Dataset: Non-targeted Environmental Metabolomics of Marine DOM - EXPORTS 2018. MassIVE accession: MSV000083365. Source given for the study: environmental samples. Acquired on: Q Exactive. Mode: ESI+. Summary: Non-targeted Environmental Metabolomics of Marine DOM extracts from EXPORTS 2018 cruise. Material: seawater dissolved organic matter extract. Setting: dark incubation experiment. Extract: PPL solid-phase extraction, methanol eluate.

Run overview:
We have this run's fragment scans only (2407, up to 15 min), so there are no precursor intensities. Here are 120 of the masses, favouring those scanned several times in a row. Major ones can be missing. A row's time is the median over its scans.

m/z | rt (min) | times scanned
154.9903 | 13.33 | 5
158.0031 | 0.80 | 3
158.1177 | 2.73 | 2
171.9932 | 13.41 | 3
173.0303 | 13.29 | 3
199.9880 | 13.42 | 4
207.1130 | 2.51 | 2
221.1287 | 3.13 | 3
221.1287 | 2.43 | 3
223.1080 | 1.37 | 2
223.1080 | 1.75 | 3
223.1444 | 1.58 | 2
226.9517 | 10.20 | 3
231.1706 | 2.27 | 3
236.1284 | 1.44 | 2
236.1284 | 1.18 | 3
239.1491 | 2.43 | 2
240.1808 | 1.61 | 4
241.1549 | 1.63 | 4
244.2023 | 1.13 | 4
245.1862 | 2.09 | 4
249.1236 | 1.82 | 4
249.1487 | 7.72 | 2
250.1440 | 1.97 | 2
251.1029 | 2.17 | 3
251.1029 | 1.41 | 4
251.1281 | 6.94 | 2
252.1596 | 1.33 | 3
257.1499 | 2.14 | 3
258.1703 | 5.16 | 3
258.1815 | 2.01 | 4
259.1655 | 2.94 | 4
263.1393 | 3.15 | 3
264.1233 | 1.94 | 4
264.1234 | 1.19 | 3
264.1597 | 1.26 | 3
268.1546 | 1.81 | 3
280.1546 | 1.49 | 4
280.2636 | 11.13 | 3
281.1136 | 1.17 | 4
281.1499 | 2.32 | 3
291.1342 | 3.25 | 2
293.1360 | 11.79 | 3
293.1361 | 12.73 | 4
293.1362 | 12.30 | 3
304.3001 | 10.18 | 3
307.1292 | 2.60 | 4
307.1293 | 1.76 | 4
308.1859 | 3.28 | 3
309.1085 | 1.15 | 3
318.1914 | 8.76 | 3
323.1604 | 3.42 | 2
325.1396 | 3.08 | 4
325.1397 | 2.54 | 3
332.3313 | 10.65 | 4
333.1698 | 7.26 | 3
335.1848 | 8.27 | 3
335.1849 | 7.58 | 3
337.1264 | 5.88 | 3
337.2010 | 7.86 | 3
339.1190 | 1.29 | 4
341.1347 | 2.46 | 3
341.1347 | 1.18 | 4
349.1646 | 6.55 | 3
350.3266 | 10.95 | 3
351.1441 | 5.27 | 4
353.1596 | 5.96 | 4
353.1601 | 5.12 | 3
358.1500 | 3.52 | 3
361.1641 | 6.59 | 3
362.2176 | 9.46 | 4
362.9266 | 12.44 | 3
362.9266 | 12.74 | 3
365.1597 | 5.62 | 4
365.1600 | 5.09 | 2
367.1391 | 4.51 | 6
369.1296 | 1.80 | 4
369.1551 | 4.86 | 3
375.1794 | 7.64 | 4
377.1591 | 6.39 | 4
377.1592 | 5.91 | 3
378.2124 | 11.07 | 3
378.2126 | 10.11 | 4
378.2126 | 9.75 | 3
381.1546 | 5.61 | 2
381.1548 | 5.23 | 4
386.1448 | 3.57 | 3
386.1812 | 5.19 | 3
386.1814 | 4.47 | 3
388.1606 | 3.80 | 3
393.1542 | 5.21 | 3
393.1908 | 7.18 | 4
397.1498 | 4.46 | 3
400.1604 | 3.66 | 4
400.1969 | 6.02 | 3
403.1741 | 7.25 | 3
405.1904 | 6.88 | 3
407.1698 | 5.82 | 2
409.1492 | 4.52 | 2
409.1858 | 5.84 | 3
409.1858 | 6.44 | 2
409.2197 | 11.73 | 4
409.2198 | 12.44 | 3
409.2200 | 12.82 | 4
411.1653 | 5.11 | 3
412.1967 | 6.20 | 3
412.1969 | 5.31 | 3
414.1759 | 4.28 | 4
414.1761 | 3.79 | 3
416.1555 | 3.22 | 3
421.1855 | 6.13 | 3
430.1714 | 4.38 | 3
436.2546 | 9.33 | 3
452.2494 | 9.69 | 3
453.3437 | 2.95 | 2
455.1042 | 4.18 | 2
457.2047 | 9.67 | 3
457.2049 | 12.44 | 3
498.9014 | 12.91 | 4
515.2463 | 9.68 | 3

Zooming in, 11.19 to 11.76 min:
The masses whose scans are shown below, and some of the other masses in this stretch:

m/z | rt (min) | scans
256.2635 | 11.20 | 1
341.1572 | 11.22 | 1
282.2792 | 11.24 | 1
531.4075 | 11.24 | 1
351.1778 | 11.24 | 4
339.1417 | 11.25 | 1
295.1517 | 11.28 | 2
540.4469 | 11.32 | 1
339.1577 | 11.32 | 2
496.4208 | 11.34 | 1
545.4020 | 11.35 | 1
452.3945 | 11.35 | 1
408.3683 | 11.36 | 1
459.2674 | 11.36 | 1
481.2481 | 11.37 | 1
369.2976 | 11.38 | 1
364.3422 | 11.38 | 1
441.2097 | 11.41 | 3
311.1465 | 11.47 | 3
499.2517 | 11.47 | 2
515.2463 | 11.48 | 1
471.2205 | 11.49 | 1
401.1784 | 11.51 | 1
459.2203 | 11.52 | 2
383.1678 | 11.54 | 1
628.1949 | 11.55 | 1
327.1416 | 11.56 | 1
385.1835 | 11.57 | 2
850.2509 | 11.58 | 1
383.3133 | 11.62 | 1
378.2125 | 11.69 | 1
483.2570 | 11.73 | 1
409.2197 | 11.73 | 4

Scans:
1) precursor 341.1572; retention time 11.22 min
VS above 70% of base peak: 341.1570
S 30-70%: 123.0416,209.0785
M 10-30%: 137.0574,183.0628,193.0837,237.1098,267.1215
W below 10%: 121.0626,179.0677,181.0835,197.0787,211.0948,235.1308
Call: C15H26NaO7+; most likely C15H26O7 as [M+Na]+. No structure assigned. This scan alone may not settle the call.
Fragment ions: 121.0626 C6H10NaO+ | 123.0416 C5H8NaO2+ | 137.0574 C6H10NaO2+ | 179.0677 C8H12NaO3+ | 181.0835 C8H14NaO3+ | 183.0628 C7H12NaO4+ | 193.0837 C9H14NaO3+ | 197.0787 C8H14NaO4+ | 209.0785 C9H14NaO4+ | 211.0948 C9H16NaO4+ | 235.1308 C12H20NaO3+ | 237.1098 C11H18NaO4+ | 267.1215 C12H20NaO5+ | 341.1570 precursor

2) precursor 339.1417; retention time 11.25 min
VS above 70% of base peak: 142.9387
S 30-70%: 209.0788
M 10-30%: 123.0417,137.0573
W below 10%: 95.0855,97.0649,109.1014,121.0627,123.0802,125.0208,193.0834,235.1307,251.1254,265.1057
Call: Best ion formula, uncertain: C15H24NaO7+. This ion alone may not settle the call.

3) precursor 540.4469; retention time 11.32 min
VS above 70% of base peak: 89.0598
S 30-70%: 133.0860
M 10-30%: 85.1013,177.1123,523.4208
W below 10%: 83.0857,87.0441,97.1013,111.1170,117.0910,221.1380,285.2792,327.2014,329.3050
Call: [M+NH4]+ of C28H58O8; a weak lead is CCCCCCCCCCCCCCOCCOCCOCCOCCOCCOCCOCCO or something close to it. Likely class: Organooxygen compounds.
Fragment ions: 83.0857 C6H11+ | 85.1013 C6H13+ | 87.0441 C4H7O2+ | 97.1013 C7H13+ | 117.0910 C6H13O2+ | 285.2792 C18H37O2+ | 327.2014 C14H31O8+ | 523.4208 C28H59O8+

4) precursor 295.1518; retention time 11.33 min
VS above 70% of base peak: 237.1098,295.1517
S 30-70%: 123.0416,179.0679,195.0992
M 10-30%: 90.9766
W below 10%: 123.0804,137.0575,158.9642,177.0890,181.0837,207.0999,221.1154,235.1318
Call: Best ion formula, uncertain: C14H24NaO5+.
Fragment ions: 123.0416 C5H8NaO2+ | 137.0575 C6H10NaO2+ | 179.0679 C8H12NaO3+ | 195.0992 C9H16NaO3+ | 207.0999 C10H16NaO3+ | 221.1154 C11H18NaO3+ | 237.1098 C11H18NaO4+ | 295.1517 precursor

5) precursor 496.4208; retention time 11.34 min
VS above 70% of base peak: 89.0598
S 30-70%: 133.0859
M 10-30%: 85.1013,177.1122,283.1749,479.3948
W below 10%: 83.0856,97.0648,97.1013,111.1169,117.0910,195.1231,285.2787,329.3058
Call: [M+NH4]+ of C26H54O7; a weak lead is 3,6,9,12,15,18-Hexaoxadotriacontan-1-ol, CCCCCCCCCCCCCCOCCOCCOCCOCCOCCOCCO or something close to it.
Fragment ions: 83.0856 C6H11+ | 85.1013 C6H13+ | 97.1013 C7H13+ | 283.1749 C12H27O7+ | 479.3948 C26H55O7+

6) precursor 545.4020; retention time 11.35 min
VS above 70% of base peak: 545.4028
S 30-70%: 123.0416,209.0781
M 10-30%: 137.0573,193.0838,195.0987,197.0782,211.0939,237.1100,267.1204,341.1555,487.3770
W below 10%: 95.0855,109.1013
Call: Elutes with scan 3, and together they fit one molecule, C28H58O8, as [M+NH4]+ there and [M+Na]+ here. So this ion is probably C28H58NaO8+.
Fragment ions: 95.0855 C7H11+ | 109.1013 C8H13+ | 545.4028 precursor

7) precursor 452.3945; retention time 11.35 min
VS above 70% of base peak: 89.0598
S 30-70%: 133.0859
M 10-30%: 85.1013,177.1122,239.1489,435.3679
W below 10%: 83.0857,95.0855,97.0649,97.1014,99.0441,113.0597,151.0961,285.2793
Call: [M+NH4]+ of C24H50O6; a weak lead is CCCCCCCCCCCCCCOCCOCCOCCOCCOCCO or something close to it. Likely class: Organooxygen compounds.
Fragment ions: 85.1013 C6H13+ | 97.0649 C6H9O+ | 97.1014 C7H13+ | 99.0441 C5H7O2+ | 151.0961 C6H15O4+ | 239.1489 C10H23O6+ | 435.3679 C24H51O6+

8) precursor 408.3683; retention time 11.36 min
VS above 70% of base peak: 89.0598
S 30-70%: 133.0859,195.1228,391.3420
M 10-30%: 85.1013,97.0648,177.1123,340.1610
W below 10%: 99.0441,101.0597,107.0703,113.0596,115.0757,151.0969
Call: [M+NH4]+ of C22H46O5; a weak lead is 2-[2-[2-(2-tetradecoxyethoxy)ethoxy]ethoxy]ethanol, CCCCCCCCCCCCCCOCCOCCOCCOCCO or something close to it. Likely class: Organooxygen compounds.
Fragment ions: 85.1013 C6H13+ | 97.0648 C6H9O+ | 99.0441 C5H7O2+ | 101.0597 C5H9O2+ | 107.0703 C4H11O3+ | 113.0596 C6H9O2+ | 115.0757 C6H11O2+ | 151.0969 C6H15O4+ | 195.1228 C8H19O5+ | 391.3420 C22H47O5+

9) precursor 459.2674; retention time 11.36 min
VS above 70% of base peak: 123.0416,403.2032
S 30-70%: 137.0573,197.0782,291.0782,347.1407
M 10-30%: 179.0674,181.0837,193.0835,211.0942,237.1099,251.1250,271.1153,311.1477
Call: No formula scored well. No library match.

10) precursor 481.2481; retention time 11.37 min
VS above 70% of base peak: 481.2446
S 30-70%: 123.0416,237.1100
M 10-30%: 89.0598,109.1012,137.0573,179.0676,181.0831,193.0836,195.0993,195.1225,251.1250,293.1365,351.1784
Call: Fragments with one fitting formula: 109.1012 C8H13+, 89.0598 C4H9O2+. Often a marker: 89.0598 (polyethylene glycol unit); isomers are possible. No formula scored well. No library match.

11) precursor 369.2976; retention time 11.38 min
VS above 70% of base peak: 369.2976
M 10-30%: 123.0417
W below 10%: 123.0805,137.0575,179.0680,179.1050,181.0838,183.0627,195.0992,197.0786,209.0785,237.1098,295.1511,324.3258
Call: Composition C20H42NaO4+; not identified further. This ion alone may not settle the call.

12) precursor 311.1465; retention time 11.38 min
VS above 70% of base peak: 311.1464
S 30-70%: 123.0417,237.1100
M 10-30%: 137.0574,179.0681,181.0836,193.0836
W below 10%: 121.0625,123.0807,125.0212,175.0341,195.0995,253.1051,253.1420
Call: C14H24NaO6+; most likely C14H24O6 as [M+Na]+. No structure assigned.
Fragment ions: 121.0625 C6H10NaO+ | 123.0417 C5H8NaO2+ | 125.0212 C4H6NaO3+ | 137.0574 C6H10NaO2+ | 179.0681 C8H12NaO3+ | 181.0836 C8H14NaO3+ | 193.0836 C9H14NaO3+ | 195.0995 C9H16NaO3+ | 237.1100 C11H18NaO4+ | 253.1051 C11H18NaO5+ | 253.1420 C12H22NaO4+ | 311.1464 precursor

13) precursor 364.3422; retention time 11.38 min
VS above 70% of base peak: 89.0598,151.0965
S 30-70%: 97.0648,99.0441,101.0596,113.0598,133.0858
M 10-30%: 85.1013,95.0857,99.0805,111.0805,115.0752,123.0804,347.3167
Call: [M+NH4]+ of C20H42O4; a weak lead is 2-[2-(2-tetradecoxyethoxy)ethoxy]ethanol, CCCCCCCCCCCCCCOCCOCCOCCO or something close to it.
Fragment ions: 85.1013 C6H13+ | 95.0857 C7H11+ | 97.0648 C6H9O+ | 99.0441 C5H7O2+ | 99.0805 C6H11O+ | 101.0596 C5H9O2+ | 111.0805 C7H11O+ | 113.0598 C6H9O2+ | 115.0752 C6H11O2+ | 151.0965 C6H15O4+ | 347.3167 C20H43O4+
Structure candidates for C20H42O4 [M+NH4]+, most likely first: 2-[2-(2-tetradecoxyethoxy)ethoxy]ethanol, CCCCCCCCCCCCCCOCCOCCOCCO (0.33) | not listed (0.67)

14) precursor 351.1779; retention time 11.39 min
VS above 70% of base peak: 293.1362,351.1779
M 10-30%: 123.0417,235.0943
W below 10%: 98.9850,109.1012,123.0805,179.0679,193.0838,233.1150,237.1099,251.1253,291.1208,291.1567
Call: C17H28NaO6+; most likely C17H28O6 as [M+Na]+. No structure assigned.
Fragment ions: 109.1012 C8H13+ | 123.0417 C5H8NaO2+ | 179.0679 C8H12NaO3+ | 193.0838 C9H14NaO3+ | 233.1150 C12H18NaO3+ | 235.0943 C11H16NaO4+ | 237.1099 C11H18NaO4+ | 251.1253 C12H20NaO4+ | 291.1567 C15H24NaO4+ | 293.1362 C14H22NaO5+ | 351.1779 precursor

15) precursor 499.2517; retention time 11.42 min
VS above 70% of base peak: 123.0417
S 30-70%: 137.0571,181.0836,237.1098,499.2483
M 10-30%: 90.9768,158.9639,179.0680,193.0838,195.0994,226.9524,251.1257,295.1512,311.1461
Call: Best ion formula, uncertain: C23H40NaO10+.
Fragment ions: 123.0417 C5H8NaO2+ | 137.0571 C6H10NaO2+ | 179.0680 C8H12NaO3+ | 181.0836 C8H14NaO3+ | 193.0838 C9H14NaO3+ | 195.0994 C9H16NaO3+ | 237.1098 C11H18NaO4+ | 251.1257 C12H20NaO4+ | 295.1512 C14H24NaO5+ | 311.1461 C14H24NaO6+ | 499.2483 precursor

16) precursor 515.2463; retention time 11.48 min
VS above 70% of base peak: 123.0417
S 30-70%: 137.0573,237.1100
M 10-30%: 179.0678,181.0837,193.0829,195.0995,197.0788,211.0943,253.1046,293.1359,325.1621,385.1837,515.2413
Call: C23H40NaO11+; most likely C23H40O11 as [M+Na]+. No structure assigned.
Fragment ions: 123.0417 C5H8NaO2+ | 137.0573 C6H10NaO2+ | 179.0678 C8H12NaO3+ | 181.0837 C8H14NaO3+ | 193.0829 C9H14NaO3+ | 195.0995 C9H16NaO3+ | 197.0788 C8H14NaO4+ | 211.0943 C9H16NaO4+ | 237.1100 C11H18NaO4+ | 253.1046 C11H18NaO5+ | 293.1359 C14H22NaO5+ | 325.1621 C15H26NaO6+ | 385.1837 C17H30NaO8+ | 515.2413 precursor

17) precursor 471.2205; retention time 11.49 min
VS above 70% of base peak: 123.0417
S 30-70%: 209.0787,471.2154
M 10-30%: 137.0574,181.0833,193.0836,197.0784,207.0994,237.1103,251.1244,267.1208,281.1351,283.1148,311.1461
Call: Formula candidates: C21H36NaO10+, score 0.32. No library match.

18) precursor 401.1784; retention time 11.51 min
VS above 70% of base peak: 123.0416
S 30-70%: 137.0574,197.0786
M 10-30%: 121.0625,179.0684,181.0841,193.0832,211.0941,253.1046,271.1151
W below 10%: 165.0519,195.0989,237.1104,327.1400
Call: C17H30NaO9+; most likely C17H30O9 as [M+Na]+. No structure assigned.
Fragment ions: 121.0625 C6H10NaO+ | 123.0416 C5H8NaO2+ | 137.0574 C6H10NaO2+ | 165.0519 C7H10NaO3+ | 179.0684 C8H12NaO3+ | 181.0841 C8H14NaO3+ | 193.0832 C9H14NaO3+ | 195.0989 C9H16NaO3+ | 197.0786 C8H14NaO4+ | 211.0941 C9H16NaO4+ | 237.1104 C11H18NaO4+ | 253.1046 C11H18NaO5+ | 271.1151 C11H20NaO6+

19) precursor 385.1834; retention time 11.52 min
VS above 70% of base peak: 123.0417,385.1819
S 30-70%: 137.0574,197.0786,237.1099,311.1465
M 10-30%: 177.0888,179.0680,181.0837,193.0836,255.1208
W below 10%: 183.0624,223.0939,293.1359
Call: Best ion formula, uncertain: C17H30NaO8+.
Fragment ions: 123.0417 C5H8NaO2+ | 137.0574 C6H10NaO2+ | 177.0888 C9H14NaO2+ | 179.0680 C8H12NaO3+ | 181.0837 C8H14NaO3+ | 183.0624 C7H12NaO4+ | 193.0836 C9H14NaO3+ | 197.0786 C8H14NaO4+ | 223.0939 C10H16NaO4+ | 237.1099 C11H18NaO4+ | 255.1208 C11H20NaO5+ | 293.1359 C14H22NaO5+ | 311.1465 C14H24NaO6+ | 385.1819 precursor

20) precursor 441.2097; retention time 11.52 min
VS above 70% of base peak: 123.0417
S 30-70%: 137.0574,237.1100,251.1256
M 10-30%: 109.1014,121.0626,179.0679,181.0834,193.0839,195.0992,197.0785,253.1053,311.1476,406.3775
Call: C20H34NaO9+; most likely C20H34O9 as [M+Na]+. No structure assigned.
Fragment ions: 109.1014 C8H13+ | 121.0626 C6H10NaO+ | 123.0417 C5H8NaO2+ | 137.0574 C6H10NaO2+ | 179.0679 C8H12NaO3+ | 181.0834 C8H14NaO3+ | 193.0839 C9H14NaO3+ | 195.0992 C9H16NaO3+ | 197.0785 C8H14NaO4+ | 237.1100 C11H18NaO4+ | 251.1256 C12H20NaO4+ | 253.1053 C11H18NaO5+ | 311.1476 C14H24NaO6+

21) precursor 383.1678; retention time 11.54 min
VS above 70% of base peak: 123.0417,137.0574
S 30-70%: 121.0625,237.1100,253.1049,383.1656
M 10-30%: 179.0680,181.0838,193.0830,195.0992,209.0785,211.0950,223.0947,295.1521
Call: C17H28NaO8+; most likely C17H28O8 as [M+Na]+. No structure assigned.
Fragment ions: 121.0625 C6H10NaO+ | 123.0417 C5H8NaO2+ | 137.0574 C6H10NaO2+ | 179.0680 C8H12NaO3+ | 181.0838 C8H14NaO3+ | 193.0830 C9H14NaO3+ | 195.0992 C9H16NaO3+ | 209.0785 C9H14NaO4+ | 211.0950 C9H16NaO4+ | 223.0947 C10H16NaO4+ | 237.1100 C11H18NaO4+ | 253.1049 C11H18NaO5+ | 295.1521 C14H24NaO5+ | 383.1656 precursor

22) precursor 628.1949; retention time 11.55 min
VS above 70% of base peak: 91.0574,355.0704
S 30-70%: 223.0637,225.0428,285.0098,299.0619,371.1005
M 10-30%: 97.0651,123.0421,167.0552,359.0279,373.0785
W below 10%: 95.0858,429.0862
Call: Likely siloxane background ion.

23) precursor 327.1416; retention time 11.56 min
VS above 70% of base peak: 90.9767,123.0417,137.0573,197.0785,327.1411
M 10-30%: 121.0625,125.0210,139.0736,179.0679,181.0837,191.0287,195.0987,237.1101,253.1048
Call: C14H24NaO7+; most likely C14H24O7 as [M+Na]+. No structure assigned.
Fragment ions: 121.0625 C6H10NaO+ | 123.0417 C5H8NaO2+ | 125.0210 C4H6NaO3+ | 137.0573 C6H10NaO2+ | 139.0736 C6H12NaO2+ | 179.0679 C8H12NaO3+ | 181.0837 C8H14NaO3+ | 195.0987 C9H16NaO3+ | 197.0785 C8H14NaO4+ | 237.1101 C11H18NaO4+ | 253.1048 C11H18NaO5+ | 327.1411 precursor

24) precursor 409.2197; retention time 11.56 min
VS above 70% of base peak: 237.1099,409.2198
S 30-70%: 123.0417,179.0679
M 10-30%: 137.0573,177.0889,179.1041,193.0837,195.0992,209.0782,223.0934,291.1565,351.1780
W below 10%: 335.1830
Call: C20H34NaO7+; most likely C20H34O7 as [M+Na]+. No structure assigned.
Fragment ions: 123.0417 C5H8NaO2+ | 137.0573 C6H10NaO2+ | 177.0889 C9H14NaO2+ | 179.0679 C8H12NaO3+ | 179.1041 C9H16NaO2+ | 193.0837 C9H14NaO3+ | 195.0992 C9H16NaO3+ | 209.0782 C9H14NaO4+ | 223.0934 C10H16NaO4+ | 237.1099 C11H18NaO4+ | 291.1565 C15H24NaO4+ | 335.1830 C17H28NaO5+ | 351.1780 C17H28NaO6+ | 409.2198 precursor

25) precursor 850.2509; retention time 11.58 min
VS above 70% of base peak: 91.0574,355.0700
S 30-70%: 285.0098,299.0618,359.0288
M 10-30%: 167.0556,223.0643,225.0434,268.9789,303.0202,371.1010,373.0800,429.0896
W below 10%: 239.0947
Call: Likely siloxane background ion.

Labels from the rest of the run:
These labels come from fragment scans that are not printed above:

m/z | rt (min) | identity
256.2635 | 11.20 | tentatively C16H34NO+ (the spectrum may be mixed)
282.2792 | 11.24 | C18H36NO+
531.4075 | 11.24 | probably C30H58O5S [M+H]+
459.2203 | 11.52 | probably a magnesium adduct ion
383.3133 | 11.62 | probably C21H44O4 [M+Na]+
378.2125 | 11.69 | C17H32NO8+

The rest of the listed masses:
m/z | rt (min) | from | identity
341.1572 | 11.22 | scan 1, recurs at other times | probably C15H26O7 [M+Na]+ (perhaps background, or a peak's tail)
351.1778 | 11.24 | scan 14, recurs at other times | probably C17H28O6 [M+Na]+ (perhaps background, or a peak's tail)
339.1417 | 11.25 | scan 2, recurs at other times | tentatively C15H24NaO7+ (perhaps background, or a peak's tail)
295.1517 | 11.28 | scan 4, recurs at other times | tentatively C14H24NaO5+ (perhaps background, or a peak's tail)
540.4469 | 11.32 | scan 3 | tentatively CCCCCCCCCCCCCCOCCOCCOCCOCCOCCOCCOCCO or an isomer, C28H58O8 [M+NH4]+, usually a lab contaminant
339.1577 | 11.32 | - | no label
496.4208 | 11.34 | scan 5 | tentatively 3,6,9,12,15,18-Hexaoxadotriacontan-1-ol or an isomer, C26H54O7 [M+NH4]+, usually a lab contaminant
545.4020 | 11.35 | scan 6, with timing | probably [M+Na]+ of the molecule that gives 540.4469 (tentatively CCCCCCCCCCCCCCOCCOCCOCCOCCOCCOCCOCCO or an isomer), usually a lab contaminant
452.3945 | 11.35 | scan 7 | tentatively CCCCCCCCCCCCCCOCCOCCOCCOCCOCCO or an isomer, C24H50O6 [M+NH4]+, usually a lab contaminant
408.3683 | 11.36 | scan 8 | tentatively 2-[2-[2-(2-tetradecoxyethoxy)ethoxy]ethoxy]ethanol or an isomer, C22H46O5 [M+NH4]+, usually a lab contaminant
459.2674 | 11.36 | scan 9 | no label
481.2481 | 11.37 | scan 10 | no label
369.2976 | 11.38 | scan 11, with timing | probably [M+Na]+ of the molecule that gives 364.3422 (tentatively 2-[2-(2-tetradecoxyethoxy)ethoxy]ethanol or an isomer), usually a lab contaminant
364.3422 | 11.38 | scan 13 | tentatively 2-[2-(2-tetradecoxyethoxy)ethoxy]ethanol or an isomer, C20H42O4 [M+NH4]+, usually a lab contaminant
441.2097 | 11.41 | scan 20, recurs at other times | probably C20H34O9 [M+Na]+ (perhaps background, or a peak's tail)
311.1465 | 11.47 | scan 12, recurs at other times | probably C14H24O6 [M+Na]+ (perhaps background, or a peak's tail)
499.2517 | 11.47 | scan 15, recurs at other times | tentatively C23H40NaO10+ (perhaps background, or a peak's tail)
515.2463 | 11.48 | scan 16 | probably C23H40O11 [M+Na]+
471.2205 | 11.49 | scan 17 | no label
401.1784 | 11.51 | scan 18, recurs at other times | probably C17H30O9 [M+Na]+ (perhaps background, or a peak's tail)
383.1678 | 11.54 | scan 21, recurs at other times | probably C17H28O8 [M+Na]+ (perhaps background, or a peak's tail)
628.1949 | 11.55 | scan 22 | probably a siloxane background ion
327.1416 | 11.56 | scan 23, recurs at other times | probably C14H24O7 [M+Na]+ (perhaps background, or a peak's tail)
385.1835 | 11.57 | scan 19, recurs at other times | tentatively C17H30NaO8+ (perhaps background, or a peak's tail)
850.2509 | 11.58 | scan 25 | probably a siloxane background ion
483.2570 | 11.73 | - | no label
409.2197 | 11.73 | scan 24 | probably C20H34O7 [M+Na]+

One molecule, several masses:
- At 11.32 min, 2 masses probably come from one molecule, tentatively CCCCCCCCCCCCCCOCCOCCOCCOCCOCCOCCOCCO or an isomer (C28H58O8), usually a lab contaminant: 540.4469 [M+NH4]+ and 545.4020 [M+Na]+.
- At 11.38 min, 2 masses probably come from one molecule, tentatively 2-[2-(2-tetradecoxyethoxy)ethoxy]ethanol or an isomer (C20H42O4), usually a lab contaminant: 364.3422 [M+NH4]+ and 369.2976 [M+Na]+.